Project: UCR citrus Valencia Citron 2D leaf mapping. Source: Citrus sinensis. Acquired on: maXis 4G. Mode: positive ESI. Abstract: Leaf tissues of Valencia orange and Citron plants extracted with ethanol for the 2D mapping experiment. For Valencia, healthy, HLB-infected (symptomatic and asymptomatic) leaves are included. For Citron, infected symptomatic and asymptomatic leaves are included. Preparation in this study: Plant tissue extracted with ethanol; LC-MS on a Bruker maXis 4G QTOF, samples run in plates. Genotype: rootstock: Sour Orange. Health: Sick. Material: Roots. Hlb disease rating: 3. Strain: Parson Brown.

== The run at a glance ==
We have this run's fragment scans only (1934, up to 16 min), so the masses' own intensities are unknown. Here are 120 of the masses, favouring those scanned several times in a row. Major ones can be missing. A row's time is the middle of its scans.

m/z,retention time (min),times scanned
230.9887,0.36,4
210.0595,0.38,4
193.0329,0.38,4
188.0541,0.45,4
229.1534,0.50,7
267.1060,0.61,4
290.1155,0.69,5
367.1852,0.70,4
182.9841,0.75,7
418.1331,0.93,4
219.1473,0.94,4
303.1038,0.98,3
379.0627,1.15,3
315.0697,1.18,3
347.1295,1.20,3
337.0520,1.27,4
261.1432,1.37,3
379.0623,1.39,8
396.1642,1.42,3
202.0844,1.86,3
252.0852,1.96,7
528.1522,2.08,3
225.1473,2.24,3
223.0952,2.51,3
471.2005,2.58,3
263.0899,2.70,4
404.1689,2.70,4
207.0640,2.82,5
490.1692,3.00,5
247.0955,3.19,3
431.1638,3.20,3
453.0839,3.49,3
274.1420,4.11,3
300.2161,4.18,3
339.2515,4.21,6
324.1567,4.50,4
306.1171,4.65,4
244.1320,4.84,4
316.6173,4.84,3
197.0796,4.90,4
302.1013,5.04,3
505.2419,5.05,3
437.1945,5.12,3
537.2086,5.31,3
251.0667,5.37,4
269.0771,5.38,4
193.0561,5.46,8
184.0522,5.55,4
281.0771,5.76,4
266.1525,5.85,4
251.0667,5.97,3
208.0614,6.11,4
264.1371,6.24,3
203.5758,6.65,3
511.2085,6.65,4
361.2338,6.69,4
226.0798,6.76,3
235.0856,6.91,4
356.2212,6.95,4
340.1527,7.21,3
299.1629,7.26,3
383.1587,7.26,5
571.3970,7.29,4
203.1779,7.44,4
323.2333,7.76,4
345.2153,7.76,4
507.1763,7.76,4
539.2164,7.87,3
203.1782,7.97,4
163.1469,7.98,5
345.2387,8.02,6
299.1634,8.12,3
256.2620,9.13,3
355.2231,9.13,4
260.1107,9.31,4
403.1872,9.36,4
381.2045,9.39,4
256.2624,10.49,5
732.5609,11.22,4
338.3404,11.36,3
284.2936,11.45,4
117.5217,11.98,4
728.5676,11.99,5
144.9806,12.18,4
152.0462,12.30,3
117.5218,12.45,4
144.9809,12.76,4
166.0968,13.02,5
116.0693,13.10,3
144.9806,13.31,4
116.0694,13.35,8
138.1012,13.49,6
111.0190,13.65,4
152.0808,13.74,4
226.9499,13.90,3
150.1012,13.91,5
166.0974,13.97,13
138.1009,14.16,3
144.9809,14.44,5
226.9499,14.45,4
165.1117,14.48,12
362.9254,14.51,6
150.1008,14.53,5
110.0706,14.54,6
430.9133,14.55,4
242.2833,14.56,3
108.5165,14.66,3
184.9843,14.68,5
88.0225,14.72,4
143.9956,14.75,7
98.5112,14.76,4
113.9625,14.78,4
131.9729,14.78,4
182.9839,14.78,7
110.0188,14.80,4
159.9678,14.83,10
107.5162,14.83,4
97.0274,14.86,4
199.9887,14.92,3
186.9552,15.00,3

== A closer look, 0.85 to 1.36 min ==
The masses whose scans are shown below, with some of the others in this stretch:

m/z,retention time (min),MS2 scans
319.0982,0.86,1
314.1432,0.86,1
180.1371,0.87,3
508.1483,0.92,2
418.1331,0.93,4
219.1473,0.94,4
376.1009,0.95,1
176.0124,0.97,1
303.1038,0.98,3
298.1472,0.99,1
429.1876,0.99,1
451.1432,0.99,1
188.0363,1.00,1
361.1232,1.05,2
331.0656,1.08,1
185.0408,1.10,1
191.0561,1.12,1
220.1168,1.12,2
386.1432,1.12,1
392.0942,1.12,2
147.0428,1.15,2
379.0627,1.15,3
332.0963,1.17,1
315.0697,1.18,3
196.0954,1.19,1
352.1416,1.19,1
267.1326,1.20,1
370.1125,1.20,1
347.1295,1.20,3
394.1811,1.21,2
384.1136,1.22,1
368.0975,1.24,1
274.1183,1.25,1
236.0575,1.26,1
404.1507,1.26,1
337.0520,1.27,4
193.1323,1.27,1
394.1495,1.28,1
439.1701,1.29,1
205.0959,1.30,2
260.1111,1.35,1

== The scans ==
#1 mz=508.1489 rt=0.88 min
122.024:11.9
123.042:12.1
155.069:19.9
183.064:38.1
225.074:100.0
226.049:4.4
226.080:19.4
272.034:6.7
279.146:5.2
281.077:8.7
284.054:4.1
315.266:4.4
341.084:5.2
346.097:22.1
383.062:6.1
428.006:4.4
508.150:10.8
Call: C20H30NO12S+; most likely C20H29NO12S as [M+H]+. No structure assigned.
Chance of each structure for C20H29NO12S [M+H]+: 0.11 COc1cc(C(CC(=O)O)SCC(N)C(=O)OC2OC(CO)C(O)C(O)C2O)cc(OC)c1O (in silico); 0.03 COc1cc(C(CC(=O)OC2OC(CO)C(O)C(O)C2O)SCC(N)C(=O)O)cc(OC)c1O (in silico); 0.86 other
Peak formulas, by exact mass: 508.150 C20H30NO12S+ precursor; 383.062 C13H19O11S+; 346.097 C10H20NO12+; 226.049 C13H8NO3+; 225.074 C11H13O5+; 183.064 C9H11O4+; 155.069 C8H11O3+; 123.042 C7H7O2+; 122.024 C6H4NO2+

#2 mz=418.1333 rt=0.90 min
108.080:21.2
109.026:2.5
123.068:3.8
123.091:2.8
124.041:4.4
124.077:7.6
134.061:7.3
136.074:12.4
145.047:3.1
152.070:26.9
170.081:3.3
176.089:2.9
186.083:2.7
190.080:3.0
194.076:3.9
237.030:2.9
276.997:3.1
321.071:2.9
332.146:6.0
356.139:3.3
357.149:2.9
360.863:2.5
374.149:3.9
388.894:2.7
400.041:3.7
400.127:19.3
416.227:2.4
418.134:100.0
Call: Tentative composition C17H24NO11+.
Chance of each structure for C17H23NO11 [M+H]+: 0.38 Cc1ncc(COC2OC(COC(=O)CC(=O)O)C(O)C(O)C2O)c(CO)c1O; 0.62 other
Peak formulas, by exact mass: 418.134 C17H24NO11+ precursor; 332.146 C15H24O8+•; 176.089 C7H14NO4+; 170.081 C8H12NO3+; 152.070 C8H10NO2+; 136.074 C8H10NO+; 123.068 C7H9NO+•; 108.080 C7H10N+

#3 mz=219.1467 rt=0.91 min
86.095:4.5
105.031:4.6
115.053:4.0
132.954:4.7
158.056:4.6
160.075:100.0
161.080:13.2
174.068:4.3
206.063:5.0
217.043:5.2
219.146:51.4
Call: The ion is C13H19N2O+. Class: Indoles and derivatives. This scan alone may not settle the call.
Peak formulas, by exact mass: 219.146 C13H19N2O+ precursor; 160.075 C10H10NO+ loss of C3H9N; 115.053 C9H7+; 86.095 C5H12N+

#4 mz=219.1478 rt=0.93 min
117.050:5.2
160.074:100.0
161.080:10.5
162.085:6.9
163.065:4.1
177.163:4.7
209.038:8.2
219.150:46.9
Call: C13H19N2O+; most likely C13H18N2O as [M+H]+. No structure assigned. This scan alone may not settle the call.
Chance of each structure: 0.15 Cinobufotenine, C[N+](C)(C)CCc1c[nH]c2ccc(O)cc12 as [M]+; 0.06 N-despropyl ropinirole, CCCNCCc1cccc2c1CC(=O)N2 as [M+H]+; 0.79 other
Peak formulas, by exact mass: 160.074 C10H10NO+ loss of C3H9N

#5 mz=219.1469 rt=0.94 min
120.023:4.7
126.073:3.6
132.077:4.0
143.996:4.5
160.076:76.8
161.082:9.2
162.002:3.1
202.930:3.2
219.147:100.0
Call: The ion is C13H19N2O+. This scan alone may not settle the call.

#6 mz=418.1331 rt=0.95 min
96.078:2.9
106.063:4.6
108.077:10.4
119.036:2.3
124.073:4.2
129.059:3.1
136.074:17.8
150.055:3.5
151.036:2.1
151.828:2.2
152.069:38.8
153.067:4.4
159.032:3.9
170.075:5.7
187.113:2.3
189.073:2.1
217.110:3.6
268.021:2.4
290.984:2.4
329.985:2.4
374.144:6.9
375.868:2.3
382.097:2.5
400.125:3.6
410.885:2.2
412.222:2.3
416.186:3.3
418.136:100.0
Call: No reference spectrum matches. Formula: undetermined. Mass differences fit CO2 to 374.144.

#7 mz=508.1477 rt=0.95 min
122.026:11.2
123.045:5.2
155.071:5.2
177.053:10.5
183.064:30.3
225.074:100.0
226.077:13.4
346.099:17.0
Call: C20H30NO12S+; most likely C20H29NO12S as [M+H]+. No structure assigned.
Chance of each structure for C20H29NO12S [M+H]+: 0.11 COc1cc(C(CC(=O)O)SCC(N)C(=O)OC2OC(CO)C(O)C(O)C2O)cc(OC)c1O (in silico); 0.03 COc1cc(C(CC(=O)OC2OC(CO)C(O)C(O)C2O)SCC(N)C(=O)O)cc(OC)c1O (in silico); 0.86 other
Peak formulas, by exact mass: 225.074 C11H13O5+; 183.064 C9H11O4+; 177.053 C10H9O3+; 122.026 C3H8NO2S+

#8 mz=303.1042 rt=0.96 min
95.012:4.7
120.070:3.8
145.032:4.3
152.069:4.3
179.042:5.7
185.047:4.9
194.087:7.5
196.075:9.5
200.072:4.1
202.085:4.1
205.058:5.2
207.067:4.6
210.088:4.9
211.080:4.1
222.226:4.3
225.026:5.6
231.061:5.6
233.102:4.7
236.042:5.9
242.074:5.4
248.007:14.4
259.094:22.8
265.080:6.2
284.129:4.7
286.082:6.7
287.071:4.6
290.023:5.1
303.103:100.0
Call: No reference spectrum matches. Formula: undetermined. Low-mass fragments fit 95.012 C5H3O2+.

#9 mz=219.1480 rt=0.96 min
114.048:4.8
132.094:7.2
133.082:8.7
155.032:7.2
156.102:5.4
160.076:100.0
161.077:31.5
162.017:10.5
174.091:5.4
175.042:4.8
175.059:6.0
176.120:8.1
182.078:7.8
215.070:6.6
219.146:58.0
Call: Tentative composition C13H19N2O+.
Chance of each structure: 0.21 Cinobufotenine, C[N+](C)(C)CCc1c[nH]c2ccc(O)cc12 as [M]+; 0.09 N-despropyl ropinirole, CCCNCCc1cccc2c1CC(=O)N2 as [M+H]+; 0.70 other
Peak formulas, by exact mass: 219.146 C13H19N2O+ precursor; 174.091 C11H12NO+ loss of C2H7N; 160.076 C10H10NO+ loss of C3H9N

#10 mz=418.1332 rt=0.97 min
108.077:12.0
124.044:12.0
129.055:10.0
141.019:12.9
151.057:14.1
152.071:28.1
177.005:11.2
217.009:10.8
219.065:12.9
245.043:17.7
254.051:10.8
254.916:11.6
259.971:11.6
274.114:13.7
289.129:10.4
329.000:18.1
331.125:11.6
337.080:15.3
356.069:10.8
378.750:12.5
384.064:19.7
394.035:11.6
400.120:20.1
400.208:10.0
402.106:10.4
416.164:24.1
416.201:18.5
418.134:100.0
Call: Tentative composition C17H24NO11+. This scan alone may not settle the call.

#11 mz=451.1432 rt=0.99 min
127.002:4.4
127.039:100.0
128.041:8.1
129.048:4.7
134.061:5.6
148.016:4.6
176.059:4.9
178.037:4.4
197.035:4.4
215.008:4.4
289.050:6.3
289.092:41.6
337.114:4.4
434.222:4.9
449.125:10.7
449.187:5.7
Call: Tentative composition C18H27O13+.
Chance of each structure for C18H26O13 [M+H]+: 0.38 Cc1occc(=O)c1OC1OC(CO)C(OC2OC(CO)C(O)C(O)C2O)C(O)C1O; 0.62 other
Peak formulas, by exact mass: 289.092 C12H17O8+; 127.039 C6H7O3+; 127.002 C5H3O4+

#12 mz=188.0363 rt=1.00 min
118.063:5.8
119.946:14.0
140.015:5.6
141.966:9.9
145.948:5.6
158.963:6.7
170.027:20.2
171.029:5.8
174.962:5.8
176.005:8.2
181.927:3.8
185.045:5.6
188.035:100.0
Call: Tentative composition C7H10NO3S+. This scan alone may not settle the call.

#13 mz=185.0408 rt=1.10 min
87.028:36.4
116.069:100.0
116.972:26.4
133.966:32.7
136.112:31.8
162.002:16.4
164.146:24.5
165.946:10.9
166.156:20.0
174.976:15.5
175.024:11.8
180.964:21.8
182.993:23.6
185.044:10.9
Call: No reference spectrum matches. Formula: undetermined.

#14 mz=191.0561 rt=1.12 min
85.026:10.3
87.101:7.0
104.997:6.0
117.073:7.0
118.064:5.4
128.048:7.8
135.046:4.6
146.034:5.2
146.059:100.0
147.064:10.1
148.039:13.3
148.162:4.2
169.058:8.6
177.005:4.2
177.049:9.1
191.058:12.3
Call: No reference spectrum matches. Formula candidates: C8H7N4O2+ 0.37. Low-mass fragments fit 118.064 C8H8N+.

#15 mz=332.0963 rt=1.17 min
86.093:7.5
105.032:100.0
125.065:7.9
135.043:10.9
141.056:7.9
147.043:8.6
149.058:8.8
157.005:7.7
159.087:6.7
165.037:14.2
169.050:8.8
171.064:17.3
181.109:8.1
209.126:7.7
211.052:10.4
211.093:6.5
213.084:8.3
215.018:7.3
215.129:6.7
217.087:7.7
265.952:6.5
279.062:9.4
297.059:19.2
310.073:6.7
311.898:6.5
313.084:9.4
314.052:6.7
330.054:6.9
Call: C13H18NO9+; most likely C13H14O9 as [M+NH4]+. No structure assigned. This scan alone may not settle the call.
Chance of each structure for C13H14O9 [M+NH4]+: 0.45 2-benzoyloxy-3,4,5-trihydroxyhexanedioic acid, O=C(OC(C(=O)O)C(O)C(O)C(O)C(=O)O)c1ccccc1; 0.04 O=C(OC(C(O)C(=O)O)C(O)C(O)C(=O)O)c1ccccc1 (in silico); 0.51 other
Peak formulas, by exact mass: 297.059 C13H13O8+ loss of H2O + NH3; 215.018 C8H7O7+; 171.064 C8H11O4+; 149.058 C9H9O2+; 147.043 C9H7O2+; 135.043 C8H7O2+; 105.032 C7H5O+

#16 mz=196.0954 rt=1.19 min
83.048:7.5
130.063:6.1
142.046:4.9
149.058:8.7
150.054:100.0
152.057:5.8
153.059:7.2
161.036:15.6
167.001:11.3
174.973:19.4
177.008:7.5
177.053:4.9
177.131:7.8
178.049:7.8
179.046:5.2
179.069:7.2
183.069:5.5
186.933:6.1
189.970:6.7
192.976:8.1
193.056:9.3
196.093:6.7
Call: C10H14NO3+; most likely C10H13NO3 as [M+H]+. No structure assigned.
Peak formulas, by exact mass: 196.093 C10H14NO3+ precursor; 179.069 C10H11O3+ loss of NH3; 150.054 C8H8NO2+ loss of C2H6O; 149.058 C9H9O2+ loss of CH5NO; 83.048 C5H7O+

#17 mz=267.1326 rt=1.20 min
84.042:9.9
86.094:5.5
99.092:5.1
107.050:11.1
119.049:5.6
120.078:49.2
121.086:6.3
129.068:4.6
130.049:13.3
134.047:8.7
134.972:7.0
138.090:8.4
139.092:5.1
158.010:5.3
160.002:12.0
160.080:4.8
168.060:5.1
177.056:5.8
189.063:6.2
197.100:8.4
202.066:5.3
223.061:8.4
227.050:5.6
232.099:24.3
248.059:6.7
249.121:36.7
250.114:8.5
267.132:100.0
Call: Tentative composition C13H19N2O4+. Class: Carboxylic acids and derivatives.
Peak formulas, by exact mass: 267.132 C13H19N2O4+ precursor; 249.121 C13H17N2O3+ loss of H2O; 177.056 C13H7N+•; 138.090 C8H12NO+; 134.047 C7H6N2O+•; 130.049 C5H8NO3+; 129.068 C10H9+; 121.086 C5H13O3+; 119.049 C8H7O+; 107.050 C7H7O+; 99.092 C5H11N2+

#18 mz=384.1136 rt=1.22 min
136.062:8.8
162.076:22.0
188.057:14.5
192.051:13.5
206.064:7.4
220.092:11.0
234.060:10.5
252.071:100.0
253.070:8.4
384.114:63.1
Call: C14H17N5O8, [M+H]+: S-N6-succinyladenosine or an isomer (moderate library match). O=C(O)CC(Nc1ncnc2c1ncn2C1OC(CO)C(O)C1O)C(=O)O. Class: Nucleosides, nucleotides, and analogues / Purine nucleosides.
Peak formulas, by exact mass: 384.114 C14H18N5O8+ precursor; 252.071 C9H10N5O4+; 206.064 C7H12NO6+; 192.051 C7H6N5O2+; 188.057 C10H8N2O2+•; 136.062 C5H6N5+

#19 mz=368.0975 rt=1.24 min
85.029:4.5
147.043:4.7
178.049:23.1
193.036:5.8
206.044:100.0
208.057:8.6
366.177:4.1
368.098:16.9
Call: C16H18NO9+; most likely C16H17NO9 as [M+H]+. No structure assigned.
Chance of each structure for C16H17NO9 [M+H]+: 0.18 Xanthurenate-8-O-glucoside, O=C(O)c1cc(O)c2cccc(OC3OC(CO)C(O)C(O)C3O)c2n1; 0.03 O=C(O)c1cc(OC2OC(CO)C(O)C(O)C2O)c2cccc(O)c2n1; 0.79 other
Peak formulas, by exact mass: 368.098 C16H18NO9+ precursor; 206.044 C10H8NO4+; 178.049 C9H8NO3+; 147.043 C9H7O2+; 85.029 C4H5O2+

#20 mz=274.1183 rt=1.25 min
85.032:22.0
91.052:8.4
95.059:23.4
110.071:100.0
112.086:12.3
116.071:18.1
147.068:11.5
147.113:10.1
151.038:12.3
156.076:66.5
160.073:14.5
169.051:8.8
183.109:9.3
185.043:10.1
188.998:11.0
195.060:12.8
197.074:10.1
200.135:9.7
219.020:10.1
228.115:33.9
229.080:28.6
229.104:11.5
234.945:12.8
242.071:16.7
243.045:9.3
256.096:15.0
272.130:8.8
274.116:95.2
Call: C14H16N3O3+; most likely C14H15N3O3 as [M+H]+. No structure assigned. Class: Carboxylic acids and derivatives.
Chance of each structure for C14H15N3O3 [M+H]+: 0.14 O=C(Cc1ccccc1)NC(Cc1cnc[nH]1)C(=O)O; 0.86 other
Peak formulas, by exact mass: 274.116 C14H16N3O3+ precursor; 160.073 C10H10NO+; 156.076 C6H10N3O2+; 151.038 C8H7O3+; 116.071 C5H10NO2+; 112.086 C5H10N3+; 110.071 C5H8N3+; 95.059 C5H7N2+

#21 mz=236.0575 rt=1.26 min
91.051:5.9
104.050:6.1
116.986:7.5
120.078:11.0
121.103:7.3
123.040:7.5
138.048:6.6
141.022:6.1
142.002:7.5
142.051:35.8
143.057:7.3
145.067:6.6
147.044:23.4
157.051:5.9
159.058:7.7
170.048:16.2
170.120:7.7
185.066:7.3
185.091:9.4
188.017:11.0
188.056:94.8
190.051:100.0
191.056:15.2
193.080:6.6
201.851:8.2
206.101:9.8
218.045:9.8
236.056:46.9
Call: C8H14NO5S+; most likely C8H13NO5S as [M+H]+. No structure assigned.

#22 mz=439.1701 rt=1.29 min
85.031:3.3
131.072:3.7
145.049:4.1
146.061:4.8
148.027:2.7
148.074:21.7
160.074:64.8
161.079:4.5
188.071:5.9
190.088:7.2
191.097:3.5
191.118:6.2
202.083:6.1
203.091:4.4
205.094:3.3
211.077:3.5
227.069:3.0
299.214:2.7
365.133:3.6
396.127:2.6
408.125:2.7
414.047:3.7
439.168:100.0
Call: C20H27N2O9+; most likely C20H26N2O9 as [M+H]+. No structure assigned.
Chance of each structure for C20H26N2O9 [M+H]+: 0.18 CNCCc1c[nH]c2ccc(OC3OC(COC(=O)CC(=O)O)C(O)C(O)C3O)cc12 (in silico); 0.82 other
Peak formulas, by exact mass: 439.168 C20H27N2O9+ precursor; 408.125 C19H22NO9+ loss of CH5N; 396.127 C18H22NO9+ loss of C2H5N; 365.133 C17H21N2O7+ loss of C3H6O2; 227.069 C14H11O3+; 203.091 C9H15O5+; 188.071 C11H10NO2+; 160.074 C10H10NO+; 148.074 C9H10NO+; 145.049 C6H9O4+

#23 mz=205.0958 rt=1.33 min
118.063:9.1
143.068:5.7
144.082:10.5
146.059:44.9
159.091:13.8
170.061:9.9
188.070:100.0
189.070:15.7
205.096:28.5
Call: Neutral formula C11H12N2O2 ([M+H]+); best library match Tryptophan, SMILES NC(Cc1c[nH]c2ccccc12)C(=O)O. Alternative with the same formula: O=C(O)CNCc1c[nH]c2ccccc12. (Indoles and derivatives).
Peak formulas, by exact mass: 205.096 C11H13N2O2+ precursor; 188.070 C11H10NO2+ loss of NH3; 159.091 C10H11N2+ loss of CH2O2; 146.059 C9H8NO+ loss of C2H5NO

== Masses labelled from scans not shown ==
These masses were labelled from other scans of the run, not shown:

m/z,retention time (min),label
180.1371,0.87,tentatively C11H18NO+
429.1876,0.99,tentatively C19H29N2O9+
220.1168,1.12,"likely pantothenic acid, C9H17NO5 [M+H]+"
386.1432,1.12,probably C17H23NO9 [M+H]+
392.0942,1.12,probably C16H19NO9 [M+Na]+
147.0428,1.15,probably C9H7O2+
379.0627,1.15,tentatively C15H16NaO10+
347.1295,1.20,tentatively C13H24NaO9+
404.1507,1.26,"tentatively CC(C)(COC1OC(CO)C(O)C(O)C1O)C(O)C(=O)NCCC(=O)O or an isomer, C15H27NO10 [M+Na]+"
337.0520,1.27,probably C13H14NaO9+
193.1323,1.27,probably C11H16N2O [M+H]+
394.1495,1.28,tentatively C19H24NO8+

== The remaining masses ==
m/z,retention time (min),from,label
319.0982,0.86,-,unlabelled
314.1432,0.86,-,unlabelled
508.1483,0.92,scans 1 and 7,probably C20H29NO12S [M+H]+
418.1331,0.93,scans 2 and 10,tentatively C17H24NO11+
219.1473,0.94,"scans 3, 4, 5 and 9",probably C13H18N2O [M+H]+
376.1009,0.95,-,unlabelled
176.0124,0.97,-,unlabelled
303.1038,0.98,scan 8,unlabelled
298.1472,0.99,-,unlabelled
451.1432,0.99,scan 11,tentatively C18H27O13+
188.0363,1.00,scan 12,tentatively C7H10NO3S+
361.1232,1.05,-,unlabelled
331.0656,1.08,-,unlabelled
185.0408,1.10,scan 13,unlabelled
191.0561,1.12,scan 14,unlabelled
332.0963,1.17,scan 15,probably C13H14O9 [M+NH4]+
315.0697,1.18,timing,probably [M+H]+ of the molecule that gives 332.0963 (C13H14O9)
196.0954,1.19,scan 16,probably C10H13NO3 [M+H]+
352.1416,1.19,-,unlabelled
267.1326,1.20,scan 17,tentatively C13H19N2O4+
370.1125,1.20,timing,probably [M+H]+ of the molecule that gives 392.0942 (C16H19NO9)
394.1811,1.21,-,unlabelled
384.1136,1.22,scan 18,"tentatively S-N6-succinyladenosine or an isomer, C14H17N5O8 [M+H]+"
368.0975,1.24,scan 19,probably C16H17NO9 [M+H]+
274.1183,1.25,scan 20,probably C14H15N3O3 [M+H]+
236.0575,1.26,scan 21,probably C8H13NO5S [M+H]+
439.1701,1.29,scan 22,probably C20H26N2O9 [M+H]+
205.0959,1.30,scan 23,"putatively Tryptophan or an isomer, C11H12N2O2 [M+H]+"
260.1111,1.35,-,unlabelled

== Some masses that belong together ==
- At 1.12 min, 2 masses probably come from one molecule, C16H19NO9: 392.0942 [M+Na]+ and 370.1125 [M+H]+.
- At 1.17 min, 2 masses probably come from one molecule, C13H14O9: 332.0963 [M+NH4]+ and 315.0697 [M+H]+.